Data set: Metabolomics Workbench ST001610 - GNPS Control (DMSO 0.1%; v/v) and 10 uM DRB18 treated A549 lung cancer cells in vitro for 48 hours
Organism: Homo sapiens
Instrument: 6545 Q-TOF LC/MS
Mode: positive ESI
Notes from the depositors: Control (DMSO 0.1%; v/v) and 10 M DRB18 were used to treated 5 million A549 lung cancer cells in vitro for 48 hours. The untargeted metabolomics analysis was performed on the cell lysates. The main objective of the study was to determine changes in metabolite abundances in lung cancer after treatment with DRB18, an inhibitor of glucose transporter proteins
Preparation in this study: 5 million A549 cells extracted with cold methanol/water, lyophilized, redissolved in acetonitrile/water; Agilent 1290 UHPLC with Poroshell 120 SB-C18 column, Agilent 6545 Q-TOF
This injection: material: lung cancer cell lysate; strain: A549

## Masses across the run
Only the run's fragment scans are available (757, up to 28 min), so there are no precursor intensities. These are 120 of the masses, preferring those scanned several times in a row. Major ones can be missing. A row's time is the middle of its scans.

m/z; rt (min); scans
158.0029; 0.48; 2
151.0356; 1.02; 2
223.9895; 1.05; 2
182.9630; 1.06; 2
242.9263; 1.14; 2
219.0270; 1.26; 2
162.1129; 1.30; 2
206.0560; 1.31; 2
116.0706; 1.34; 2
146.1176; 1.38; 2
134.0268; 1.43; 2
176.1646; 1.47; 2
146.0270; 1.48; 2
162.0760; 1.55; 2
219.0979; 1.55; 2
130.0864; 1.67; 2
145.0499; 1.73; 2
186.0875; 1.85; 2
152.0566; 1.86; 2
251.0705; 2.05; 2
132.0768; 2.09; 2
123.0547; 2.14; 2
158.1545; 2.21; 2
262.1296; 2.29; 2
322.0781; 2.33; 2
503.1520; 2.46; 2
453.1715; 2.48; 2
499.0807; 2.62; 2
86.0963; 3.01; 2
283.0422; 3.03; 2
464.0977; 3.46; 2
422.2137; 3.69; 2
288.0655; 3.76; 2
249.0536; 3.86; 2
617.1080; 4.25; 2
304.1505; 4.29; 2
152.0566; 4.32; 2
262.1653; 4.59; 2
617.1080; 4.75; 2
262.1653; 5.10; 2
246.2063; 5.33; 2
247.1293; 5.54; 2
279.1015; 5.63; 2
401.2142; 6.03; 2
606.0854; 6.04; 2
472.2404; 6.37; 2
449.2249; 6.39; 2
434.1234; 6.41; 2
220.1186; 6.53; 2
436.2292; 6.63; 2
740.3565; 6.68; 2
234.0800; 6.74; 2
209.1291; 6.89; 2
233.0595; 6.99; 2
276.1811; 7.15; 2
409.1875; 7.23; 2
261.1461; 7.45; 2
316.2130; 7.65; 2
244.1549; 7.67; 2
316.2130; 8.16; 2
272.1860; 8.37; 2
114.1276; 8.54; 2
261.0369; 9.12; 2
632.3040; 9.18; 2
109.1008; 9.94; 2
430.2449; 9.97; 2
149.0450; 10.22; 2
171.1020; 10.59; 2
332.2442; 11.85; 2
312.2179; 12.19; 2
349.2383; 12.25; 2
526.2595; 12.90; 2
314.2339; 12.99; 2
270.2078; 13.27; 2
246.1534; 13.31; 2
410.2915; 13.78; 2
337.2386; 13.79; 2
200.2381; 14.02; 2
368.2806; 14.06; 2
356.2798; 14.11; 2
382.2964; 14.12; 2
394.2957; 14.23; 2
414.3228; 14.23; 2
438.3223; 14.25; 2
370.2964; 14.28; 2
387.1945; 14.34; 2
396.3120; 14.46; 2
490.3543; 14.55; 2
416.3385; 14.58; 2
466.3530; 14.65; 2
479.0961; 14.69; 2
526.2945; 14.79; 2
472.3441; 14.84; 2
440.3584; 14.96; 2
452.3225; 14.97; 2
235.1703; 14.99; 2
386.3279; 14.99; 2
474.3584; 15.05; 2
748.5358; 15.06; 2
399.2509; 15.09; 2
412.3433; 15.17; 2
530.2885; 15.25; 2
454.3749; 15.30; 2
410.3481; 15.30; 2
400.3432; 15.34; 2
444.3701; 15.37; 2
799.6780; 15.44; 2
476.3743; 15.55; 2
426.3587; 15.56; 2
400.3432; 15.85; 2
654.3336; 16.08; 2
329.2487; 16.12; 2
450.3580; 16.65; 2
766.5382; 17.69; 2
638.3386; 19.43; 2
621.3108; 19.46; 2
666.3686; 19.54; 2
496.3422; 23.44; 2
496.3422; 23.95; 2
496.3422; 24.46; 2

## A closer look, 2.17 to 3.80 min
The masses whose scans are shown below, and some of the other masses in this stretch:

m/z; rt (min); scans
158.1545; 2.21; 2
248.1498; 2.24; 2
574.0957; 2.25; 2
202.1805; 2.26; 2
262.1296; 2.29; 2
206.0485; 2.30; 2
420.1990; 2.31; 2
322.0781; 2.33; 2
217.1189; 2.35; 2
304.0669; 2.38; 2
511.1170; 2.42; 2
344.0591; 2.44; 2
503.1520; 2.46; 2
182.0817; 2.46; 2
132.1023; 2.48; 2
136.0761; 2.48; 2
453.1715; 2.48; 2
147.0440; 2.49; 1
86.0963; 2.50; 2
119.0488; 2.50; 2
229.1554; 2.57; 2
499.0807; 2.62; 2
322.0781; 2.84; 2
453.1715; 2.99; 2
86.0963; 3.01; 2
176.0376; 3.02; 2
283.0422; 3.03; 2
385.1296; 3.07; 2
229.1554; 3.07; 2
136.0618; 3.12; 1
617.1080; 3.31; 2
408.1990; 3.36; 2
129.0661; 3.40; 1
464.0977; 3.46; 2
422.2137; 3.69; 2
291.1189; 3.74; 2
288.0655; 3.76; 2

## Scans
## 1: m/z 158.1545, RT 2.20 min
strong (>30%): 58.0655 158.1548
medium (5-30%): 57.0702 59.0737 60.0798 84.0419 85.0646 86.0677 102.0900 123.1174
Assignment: Likely 2,2,6,6-Tetramethyl-4-piperidinol, CC1(C)CC(O)CC(C)(C)N1 (C9H19NO, [M+H]+).
Structure candidates for C9H19NO [M+H]+, most likely first:
  0.72 2,2,6,6-Tetramethyl-4-piperidinol, CC1(C)CC(O)CC(C)(C)N1
  0.28 none of these
Assigned peaks:
  57.0702 C4H9+
  58.0655 C3H8N+
  60.0798 C3H10N+ (loss of C6H10O)
  85.0646 C5H9O+ (loss of C4H11N)
  123.1174 C9H15+ (loss of H2O + NH3)
  158.1548 precursor

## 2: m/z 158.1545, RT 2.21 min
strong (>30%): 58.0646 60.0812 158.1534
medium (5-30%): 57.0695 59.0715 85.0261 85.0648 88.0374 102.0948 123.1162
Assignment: Tentatively 2,2,6,6-Tetramethyl-4-piperidinol, CC1(C)CC(O)CC(C)(C)N1 (C9H19NO, [M+H]+). Class: Piperidines.
Structure candidates for C9H19NO [M+H]+, most likely first:
  0.58 2,2,6,6-Tetramethyl-4-piperidinol, CC1(C)CC(O)CC(C)(C)N1
  0.03 2,2,5,6-tetramethylpiperidin-4-ol, CC1NC(C)(C)CC(O)C1C
  0.39 none of these
Assigned peaks:
  57.0695 C4H9+
  58.0646 C3H8N+
  60.0812 C3H10N+ (loss of C6H10O)
  85.0648 C5H9O+ (loss of C4H11N)
  123.1162 C9H15+ (loss of H2O + NH3)
  158.1534 precursor

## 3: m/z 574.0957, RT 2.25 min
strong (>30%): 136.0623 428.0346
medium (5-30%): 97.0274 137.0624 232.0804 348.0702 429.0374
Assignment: C16H26N5O14P2+; most likely C16H25N5O14P2 as [M+H]+. No structure assigned. Class: Purine nucleotides.
Structure candidates for C16H25N5O14P2 [M+H]+, most likely first:
  0.17 CC1OC(OP(=O)(O)OP(=O)(O)OCC2OC(n3cnc4c(N)ncnc43)C(O)C2O)C(O)C(O)C1O
  0.04 CC(OP(=O)(OCC1OC(n2cnc3c(N)ncnc32)C(O)C1O)OP(=O)(O)O)C(O)C(O)C(O)C=O
  0.79 none of these
Assigned peaks:
  97.0274 C5H5O2+

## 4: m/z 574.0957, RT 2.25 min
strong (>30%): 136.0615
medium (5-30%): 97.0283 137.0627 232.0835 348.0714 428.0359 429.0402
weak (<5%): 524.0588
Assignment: C16H26N5O14P2+; most likely C16H25N5O14P2 as [M+H]+. No structure assigned. Class: Purine nucleotides.
Structure candidates for C16H25N5O14P2 [M+H]+, most likely first:
  0.17 CC1OC(OP(=O)(O)OP(=O)(O)OCC2OC(n3cnc4c(N)ncnc43)C(O)C2O)C(O)C(O)C1O
  0.04 CC(OP(=O)(OCC1OC(n2cnc3c(N)ncnc32)C(O)C1O)OP(=O)(O)O)C(O)C(O)C(O)C=O
  0.79 none of these
Assigned peaks:
  97.0283 C5H5O2+
  136.0615 C5H6N5+
  428.0359 C10H16N5O10P2+
  524.0588 C15H20N5O12P2+

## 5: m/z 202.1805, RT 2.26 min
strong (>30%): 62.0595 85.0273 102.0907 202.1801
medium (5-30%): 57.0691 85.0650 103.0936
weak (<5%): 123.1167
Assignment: Tentatively 4-Hydroxy-1-(2-hydroxyethyl)-2,2,6,6-tetramethylpiperidine, CC1(C)CC(O)CC(C)(C)N1CCO or a related isomer (C11H23NO2, [M+H]+).
Structure candidates for C11H23NO2 [M+H]+, most likely first:
  0.42 4-Hydroxy-1-(2-hydroxyethyl)-2,2,6,6-tetramethylpiperidine, CC1(C)CC(O)CC(C)(C)N1CCO
  0.09 1-(2-hydroxyethyl)-2,2,5,5-tetramethylpiperidin-4-ol, CC1(C)CN(CCO)C(C)(C)CC1O
  0.04 1-hydroxy-2,2,6-trimethyl-6-propylpiperidin-4-ol, CCCC1(C)CC(O)CC(C)(C)N1O
  0.03 1-(2-hydroxyethyl)-2,2,5,6-tetramethylpiperidin-4-ol, CC1C(O)CC(C)(C)N(CCO)C1C
  0.03 1-(2-hydroxyethyl)-2,2,6,6-tetramethylpiperidin-3-ol, CC1(C)CCC(O)C(C)(C)N1CCO
  0.39 none of these
Assigned peaks:
  57.0691 C4H9+
  62.0595 C2H8NO+
  85.0273 C4H5O2+
  85.0650 C5H9O+
  102.0907 C5H12NO+
  123.1167 C9H15+
  202.1801 precursor

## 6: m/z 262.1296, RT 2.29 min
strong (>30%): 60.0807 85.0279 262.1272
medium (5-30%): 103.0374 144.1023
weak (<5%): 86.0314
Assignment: Best ion formula, uncertain: C11H20NO6+. This spectrum alone may not be enough to confirm it.
Assigned peaks:
  60.0807 C3H10N+
  85.0279 C4H5O2+
  144.1023 C7H14NO2+
  262.1272 precursor

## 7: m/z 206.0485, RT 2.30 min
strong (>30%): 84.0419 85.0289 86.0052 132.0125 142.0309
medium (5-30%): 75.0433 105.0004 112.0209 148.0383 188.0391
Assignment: Best ion formula, uncertain: C7H12NO4S+.
Assigned peaks:
  75.0433 C3H7O2+
  85.0289 C4H5O2+
  86.0052 C3H4NS+
  105.0004 C3H5O2S+
  112.0209 C5H6NS+ (loss of C2H6O4)

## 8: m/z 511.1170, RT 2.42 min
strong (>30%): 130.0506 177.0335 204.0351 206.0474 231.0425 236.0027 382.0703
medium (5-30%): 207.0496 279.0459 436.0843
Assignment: Losses from the precursor: C2H5NO2 to 436.0843. By mass alone: 130.0506 C5H8NO3+. Formula candidates: C23H22F3N2O6S+ 0.34.

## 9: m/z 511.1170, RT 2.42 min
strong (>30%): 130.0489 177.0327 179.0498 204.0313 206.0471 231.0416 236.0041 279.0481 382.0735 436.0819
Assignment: Losses from the precursor: C2H5NO2 to 436.0819, C5H7NO3 to 382.0735. By mass alone: 130.0489 C5H8NO3+.

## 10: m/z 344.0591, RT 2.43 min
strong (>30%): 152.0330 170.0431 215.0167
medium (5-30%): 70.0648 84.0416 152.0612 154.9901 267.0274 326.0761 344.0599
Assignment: Losses from the precursor: C5H7NO3 to 215.0167. By mass alone: 70.0648 C4H8N+.

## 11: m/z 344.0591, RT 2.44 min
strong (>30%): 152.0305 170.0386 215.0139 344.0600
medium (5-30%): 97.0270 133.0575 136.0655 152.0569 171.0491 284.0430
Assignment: Best ion formula, uncertain: C11H15NNaO10+. Another ion of the same compound would help confirm this.

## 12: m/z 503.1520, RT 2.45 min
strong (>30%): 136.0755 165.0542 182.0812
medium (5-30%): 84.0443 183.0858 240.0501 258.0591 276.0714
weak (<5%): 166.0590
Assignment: Best ion formula, uncertain: C20H27N2O13+.
Structure candidates for C20H26N2O13 [M+H]+, most likely first:
  0.13 O=C(O)CCC(NC(=O)C(O)C(O)C(O)C(O)C(=O)O)C(=O)NC(Cc1ccc(O)cc1)C(=O)O (in silico)
  0.87 none of these
Assigned peaks:
  84.0443 C4H6NO+
  136.0755 C8H10NO+
  165.0542 C9H9O3+
  182.0812 C9H12NO3+
  240.0501 C10H10NO6+
  258.0591 C10H12NO7+
  276.0714 C10H14NO8+

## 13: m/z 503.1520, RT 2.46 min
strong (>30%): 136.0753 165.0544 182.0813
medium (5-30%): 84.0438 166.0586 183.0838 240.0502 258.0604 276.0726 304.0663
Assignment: Best ion formula, uncertain: C20H27N2O13+.
Structure candidates for C20H26N2O13 [M+H]+, most likely first:
  0.13 O=C(O)CCC(NC(=O)C(O)C(O)C(O)C(O)C(=O)O)C(=O)NC(Cc1ccc(O)cc1)C(=O)O (in silico)
  0.87 none of these
Assigned peaks:
  84.0438 C4H6NO+
  136.0753 C8H10NO+
  165.0544 C9H9O3+
  182.0813 C9H12NO3+
  240.0502 C10H10NO6+
  258.0604 C10H12NO7+
  276.0726 C10H14NO8+
  304.0663 C11H14NO9+

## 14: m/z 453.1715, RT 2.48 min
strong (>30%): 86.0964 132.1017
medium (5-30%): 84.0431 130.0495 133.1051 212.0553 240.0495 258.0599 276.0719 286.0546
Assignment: Best ion formula, uncertain: C17H29N2O12+. Class: Carboxylic acids and derivatives.
Assigned peaks:
  86.0964 C5H12N+
  130.0495 C5H8NO3+
  132.1017 C6H14NO2+
  212.0553 C9H10NO5+
  240.0495 C10H10NO6+
  258.0599 C10H12NO7+
  276.0719 C10H14NO8+

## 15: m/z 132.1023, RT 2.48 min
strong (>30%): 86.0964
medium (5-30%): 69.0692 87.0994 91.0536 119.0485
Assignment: Tentatively Leucine, CC(C)CC(N)C(=O)O or a related isomer (C6H13NO2, [M+H]+). Class: Carboxylic acids and derivatives.
Assigned peaks:
  69.0692 C5H9+ (loss of CH5NO2)
  86.0964 C5H12N+ (loss of CH2O2)

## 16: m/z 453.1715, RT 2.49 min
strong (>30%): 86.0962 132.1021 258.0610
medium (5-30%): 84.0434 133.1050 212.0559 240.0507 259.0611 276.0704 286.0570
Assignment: Best ion formula, uncertain: C17H29N2O12+. Class: Carboxylic acids and derivatives.
Assigned peaks:
  84.0434 C4H6NO+
  86.0962 C5H12N+
  132.1021 C6H14NO2+
  212.0559 C9H10NO5+
  240.0507 C10H10NO6+
  258.0610 C10H12NO7+
  259.0611 C14H11O5+
  276.0704 C10H14NO8+

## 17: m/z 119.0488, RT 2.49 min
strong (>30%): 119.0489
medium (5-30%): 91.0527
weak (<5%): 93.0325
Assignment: Ion formula C8H7O+; adduct and structure open. This scan alone may not settle the call.

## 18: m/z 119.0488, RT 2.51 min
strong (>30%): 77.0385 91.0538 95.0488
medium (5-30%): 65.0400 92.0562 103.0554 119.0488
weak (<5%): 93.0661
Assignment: Ion formula C8H7O+; adduct and structure open. This scan alone may not settle the call.
Assigned peaks:
  77.0385 C6H5+ (loss of C2H2O)
  91.0538 C7H7+ (loss of CO)
  119.0488 precursor

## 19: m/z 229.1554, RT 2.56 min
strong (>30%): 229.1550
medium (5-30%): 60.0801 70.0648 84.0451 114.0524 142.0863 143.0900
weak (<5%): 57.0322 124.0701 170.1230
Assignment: Tentatively Tmap, CC(C(=O)N1CCCC1C(=O)[O-])[N+](C)(C)C (C11H21N2O3, [M]+).
Structure candidates for C11H20N2O3 [M]+, most likely first:
  0.68 Tmap, CC(C(=O)N1CCCC1C(=O)[O-])[N+](C)(C)C
  0.32 none of these
Assigned peaks:
  60.0801 C3H10N+
  70.0648 C4H8N+
  84.0451 C4H6NO+
  142.0863 C7H12NO2+ (loss of C4H9NO)
  229.1550 precursor

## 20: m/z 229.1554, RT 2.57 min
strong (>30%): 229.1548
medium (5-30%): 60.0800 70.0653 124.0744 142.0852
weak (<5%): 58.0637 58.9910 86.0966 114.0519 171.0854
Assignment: Best ion formula, uncertain: C11H21N2O3+. This spectrum alone may not be enough to confirm it.
Structure candidates for C11H20N2O3 [M]+, most likely first:
  0.49 Tmap, CC(C(=O)N1CCCC1C(=O)[O-])[N+](C)(C)C
  0.51 none of these
Assigned peaks:
  60.0800 C3H10N+
  70.0653 C4H8N+
  86.0966 C5H12N+
  142.0852 C7H12NO2+ (loss of C4H9NO)
  229.1548 precursor

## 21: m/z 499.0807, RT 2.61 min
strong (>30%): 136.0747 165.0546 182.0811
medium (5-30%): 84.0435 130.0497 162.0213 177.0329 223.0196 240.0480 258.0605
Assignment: By mass alone: 130.0497 C5H8NO3+, 84.0435 C4H6NO+.

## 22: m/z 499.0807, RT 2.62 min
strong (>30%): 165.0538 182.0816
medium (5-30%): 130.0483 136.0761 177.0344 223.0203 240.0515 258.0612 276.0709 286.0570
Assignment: By mass alone: 136.0761 C8H10NO+. Commonly read as 136.0761 (tyrosine immonium), though other structures fit.

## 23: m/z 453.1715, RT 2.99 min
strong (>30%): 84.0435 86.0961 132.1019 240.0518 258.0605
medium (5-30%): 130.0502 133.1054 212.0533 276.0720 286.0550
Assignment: Best ion formula, uncertain: C17H29N2O12+.
Assigned peaks:
  84.0435 C4H6NO+
  86.0961 C5H12N+
  130.0502 C5H8NO3+
  132.1019 C6H14NO2+
  240.0518 C13H8N2O3+•
  258.0605 C10H12NO7+
  276.0720 C10H14NO8+

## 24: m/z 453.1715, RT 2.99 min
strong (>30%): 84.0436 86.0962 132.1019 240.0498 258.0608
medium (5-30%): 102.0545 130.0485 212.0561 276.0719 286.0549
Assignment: Best ion formula, uncertain: C17H29N2O12+. Class: Carboxylic acids and derivatives.
Assigned peaks:
  84.0436 C4H6NO+
  86.0962 C5H12N+
  102.0545 C4H8NO2+
  132.1019 C6H14NO2+
  212.0561 C9H10NO5+
  240.0498 C10H10NO6+
  258.0608 C10H12NO7+
  276.0719 C10H14NO8+

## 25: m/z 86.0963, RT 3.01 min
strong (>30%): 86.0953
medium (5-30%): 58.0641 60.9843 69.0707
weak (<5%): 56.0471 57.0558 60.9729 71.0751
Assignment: C5H12N+; most likely C5H11N as [M+H]+. No structure assigned. This scan alone may not settle the call.
Structure candidates for C5H11N [M+H]+, most likely first:
  0.18 pentan-2-imine, CCCC(C)=N
  0.82 none of these
Assigned peaks:
  58.0641 C3H8N+ (loss of C2H4)
  69.0707 C5H9+ (loss of NH3)
  86.0953 precursor

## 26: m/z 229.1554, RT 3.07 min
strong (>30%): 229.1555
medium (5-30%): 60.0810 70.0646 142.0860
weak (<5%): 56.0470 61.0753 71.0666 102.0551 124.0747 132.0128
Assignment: Tentatively Tmap, CC(C(=O)N1CCCC1C(=O)[O-])[N+](C)(C)C (C11H21N2O3, [M]+). Class: Carboxylic acids and derivatives.
Structure candidates for C11H20N2O3 [M]+, most likely first:
  0.68 Tmap, CC(C(=O)N1CCCC1C(=O)[O-])[N+](C)(C)C
  0.32 none of these
Assigned peaks:
  60.0810 C3H10N+
  61.0753 C2H9N2+
  70.0646 C4H8N+
  102.0551 C4H8NO2+
  124.0747 C7H10NO+
  142.0860 C7H12NO2+ (loss of C4H9NO)
  229.1555 precursor

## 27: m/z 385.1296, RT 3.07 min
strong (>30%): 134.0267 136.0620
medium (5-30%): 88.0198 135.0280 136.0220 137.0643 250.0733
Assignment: C14H20N6O5S, seen as [M+H]+. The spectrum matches S-adenosylhomocysteine, Nc1ncnc2c1ncn2C1OC(CSCCC(N)C(=O)O)C(O)C1O (MSI level 2). Class: 5-deoxyribonucleosides.
Assigned peaks:
  134.0267 C4H8NO2S+
  136.0620 C5H6N5+ protonated adenine

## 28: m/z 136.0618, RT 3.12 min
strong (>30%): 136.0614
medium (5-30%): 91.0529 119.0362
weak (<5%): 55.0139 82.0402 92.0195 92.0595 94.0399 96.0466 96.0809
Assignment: Ion formula C5H6N5+; adduct and structure open.

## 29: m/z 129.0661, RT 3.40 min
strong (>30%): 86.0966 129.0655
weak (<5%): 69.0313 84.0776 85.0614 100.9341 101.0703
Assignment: C5H9N2O2+; most likely C5H8N2O2 as [M+H]+. No structure assigned.

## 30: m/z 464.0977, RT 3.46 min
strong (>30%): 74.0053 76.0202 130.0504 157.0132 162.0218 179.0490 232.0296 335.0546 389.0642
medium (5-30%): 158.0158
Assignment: Losses from the precursor: C2H5NO2 to 389.0642, C5H7NO3 to 335.0546. By mass alone: 130.0504 C5H8NO3+.

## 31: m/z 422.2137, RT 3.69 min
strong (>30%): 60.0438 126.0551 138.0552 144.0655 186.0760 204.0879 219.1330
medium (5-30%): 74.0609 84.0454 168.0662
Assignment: C17H32N3O9+; most likely C17H31N3O9 as [M+H]+. No structure assigned. Class: Organooxygen compounds.
Structure candidates for C17H31N3O9 [M+H]+, most likely first:
  0.17 CC(=O)NC1C(OC(C)C(N)C(=O)NC(C(=O)O)C(C)C)OC(CO)C(O)C1O (in silico)
  0.83 none of these
Assigned peaks:
  60.0438 C2H6NO+
  126.0551 C6H8NO2+
  138.0552 C7H8NO2+
  144.0655 C6H10NO3+
  168.0662 C8H10NO3+
  186.0760 C8H12NO4+
  204.0879 C11H12N2O2+•
  219.1330 C9H19N2O4+

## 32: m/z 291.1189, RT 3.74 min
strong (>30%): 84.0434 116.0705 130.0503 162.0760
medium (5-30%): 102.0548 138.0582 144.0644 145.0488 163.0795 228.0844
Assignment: C11H19N2O7+; most likely C11H18N2O7 as [M+H]+. No structure assigned. Class: Carboxylic acids and derivatives.
Structure candidates for C11H18N2O7 [M+H]+, most likely first:
  0.22 COC(=O)CCC(NC(=O)CCC(N)C(=O)O)C(=O)O (in silico)
  0.78 none of these
Assigned peaks:
  84.0434 C4H6NO+
  102.0548 C4H8NO2+
  116.0705 C5H10NO2+
  130.0503 C5H8NO3+
  144.0644 C6H10NO3+
  145.0488 C6H9O4+
  162.0760 C6H12NO4+

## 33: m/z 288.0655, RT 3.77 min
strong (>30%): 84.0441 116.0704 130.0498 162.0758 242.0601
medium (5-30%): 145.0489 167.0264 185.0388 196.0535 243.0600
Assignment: C10H14N3O5S+; most likely C10H13N3O5S as [M+H]+. No structure assigned. Class: Carboxylic acids and derivatives.
Structure candidates for C10H13N3O5S [M+H]+, most likely first:
  0.07 2-(1,3-thiazol-2-ylcarbamoylamino)hexanedioic acid, O=C(O)CCCC(NC(=O)Nc1nccs1)C(=O)O
  0.05 COC(=O)CCC(NC(=O)Nc1nccs1)C(=O)O
  0.88 none of these
Assigned peaks:
  84.0441 C4H6NO+
  116.0704 C5H10NO2+
  130.0498 C5H8NO3+
  145.0489 C6H9O4+
  162.0758 C6H12NO4+
  167.0264 C7H7N2OS+
  196.0535 C8H10N3OS+ (loss of C2H4O4)
  242.0601 C9H12N3O3S+ (loss of CH2O2)

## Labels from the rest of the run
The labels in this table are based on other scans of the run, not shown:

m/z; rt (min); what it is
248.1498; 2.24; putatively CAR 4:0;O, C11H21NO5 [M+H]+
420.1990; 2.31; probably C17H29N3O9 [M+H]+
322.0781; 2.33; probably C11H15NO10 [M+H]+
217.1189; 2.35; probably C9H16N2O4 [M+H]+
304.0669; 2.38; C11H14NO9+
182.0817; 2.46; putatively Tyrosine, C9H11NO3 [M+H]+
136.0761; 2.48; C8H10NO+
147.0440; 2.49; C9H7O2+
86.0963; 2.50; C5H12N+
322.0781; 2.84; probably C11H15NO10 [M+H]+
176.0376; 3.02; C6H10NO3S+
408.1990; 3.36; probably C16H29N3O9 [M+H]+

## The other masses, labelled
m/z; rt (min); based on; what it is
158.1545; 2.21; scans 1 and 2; likely 2,2,6,6-Tetramethyl-4-piperidinol, C9H19NO [M+H]+, usually a lab contaminant
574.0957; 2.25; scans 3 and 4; probably C16H25N5O14P2 [M+H]+
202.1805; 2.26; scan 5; tentatively 4-Hydroxy-1-(2-hydroxyethyl)-2,2,6,6-tetramethylpiperidine or an isomer, C11H23NO2 [M+H]+, usually a lab contaminant
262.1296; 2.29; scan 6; tentatively C11H20NO6+
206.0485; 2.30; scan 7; tentatively C7H12NO4S+
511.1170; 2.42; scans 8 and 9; unassigned
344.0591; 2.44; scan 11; tentatively C11H15NNaO10+
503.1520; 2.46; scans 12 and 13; tentatively C20H27N2O13+
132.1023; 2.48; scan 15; tentatively Leucine or an isomer, C6H13NO2 [M+H]+
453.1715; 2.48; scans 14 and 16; tentatively C17H29N2O12+
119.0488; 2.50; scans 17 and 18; probably C8H7O+
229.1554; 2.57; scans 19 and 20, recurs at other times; tentatively Tmap, C11H21N2O3 [M]+ (perhaps background, or a peak's tail)
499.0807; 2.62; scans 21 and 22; unassigned
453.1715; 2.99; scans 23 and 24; tentatively C17H29N2O12+
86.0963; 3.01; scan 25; probably C5H11N [M+H]+
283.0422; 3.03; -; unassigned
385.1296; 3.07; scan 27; putatively S-adenosylhomocysteine, C14H20N6O5S [M+H]+
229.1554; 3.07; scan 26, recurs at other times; tentatively Tmap, C11H21N2O3 [M]+ (perhaps background, or a peak's tail)
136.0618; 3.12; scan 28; probably C5H6N5+
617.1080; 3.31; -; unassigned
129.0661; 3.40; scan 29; probably C5H8N2O2 [M+H]+
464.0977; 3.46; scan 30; unassigned
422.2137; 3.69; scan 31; probably C17H31N3O9 [M+H]+
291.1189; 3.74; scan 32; probably C11H18N2O7 [M+H]+
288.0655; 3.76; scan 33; probably C10H13N3O5S [M+H]+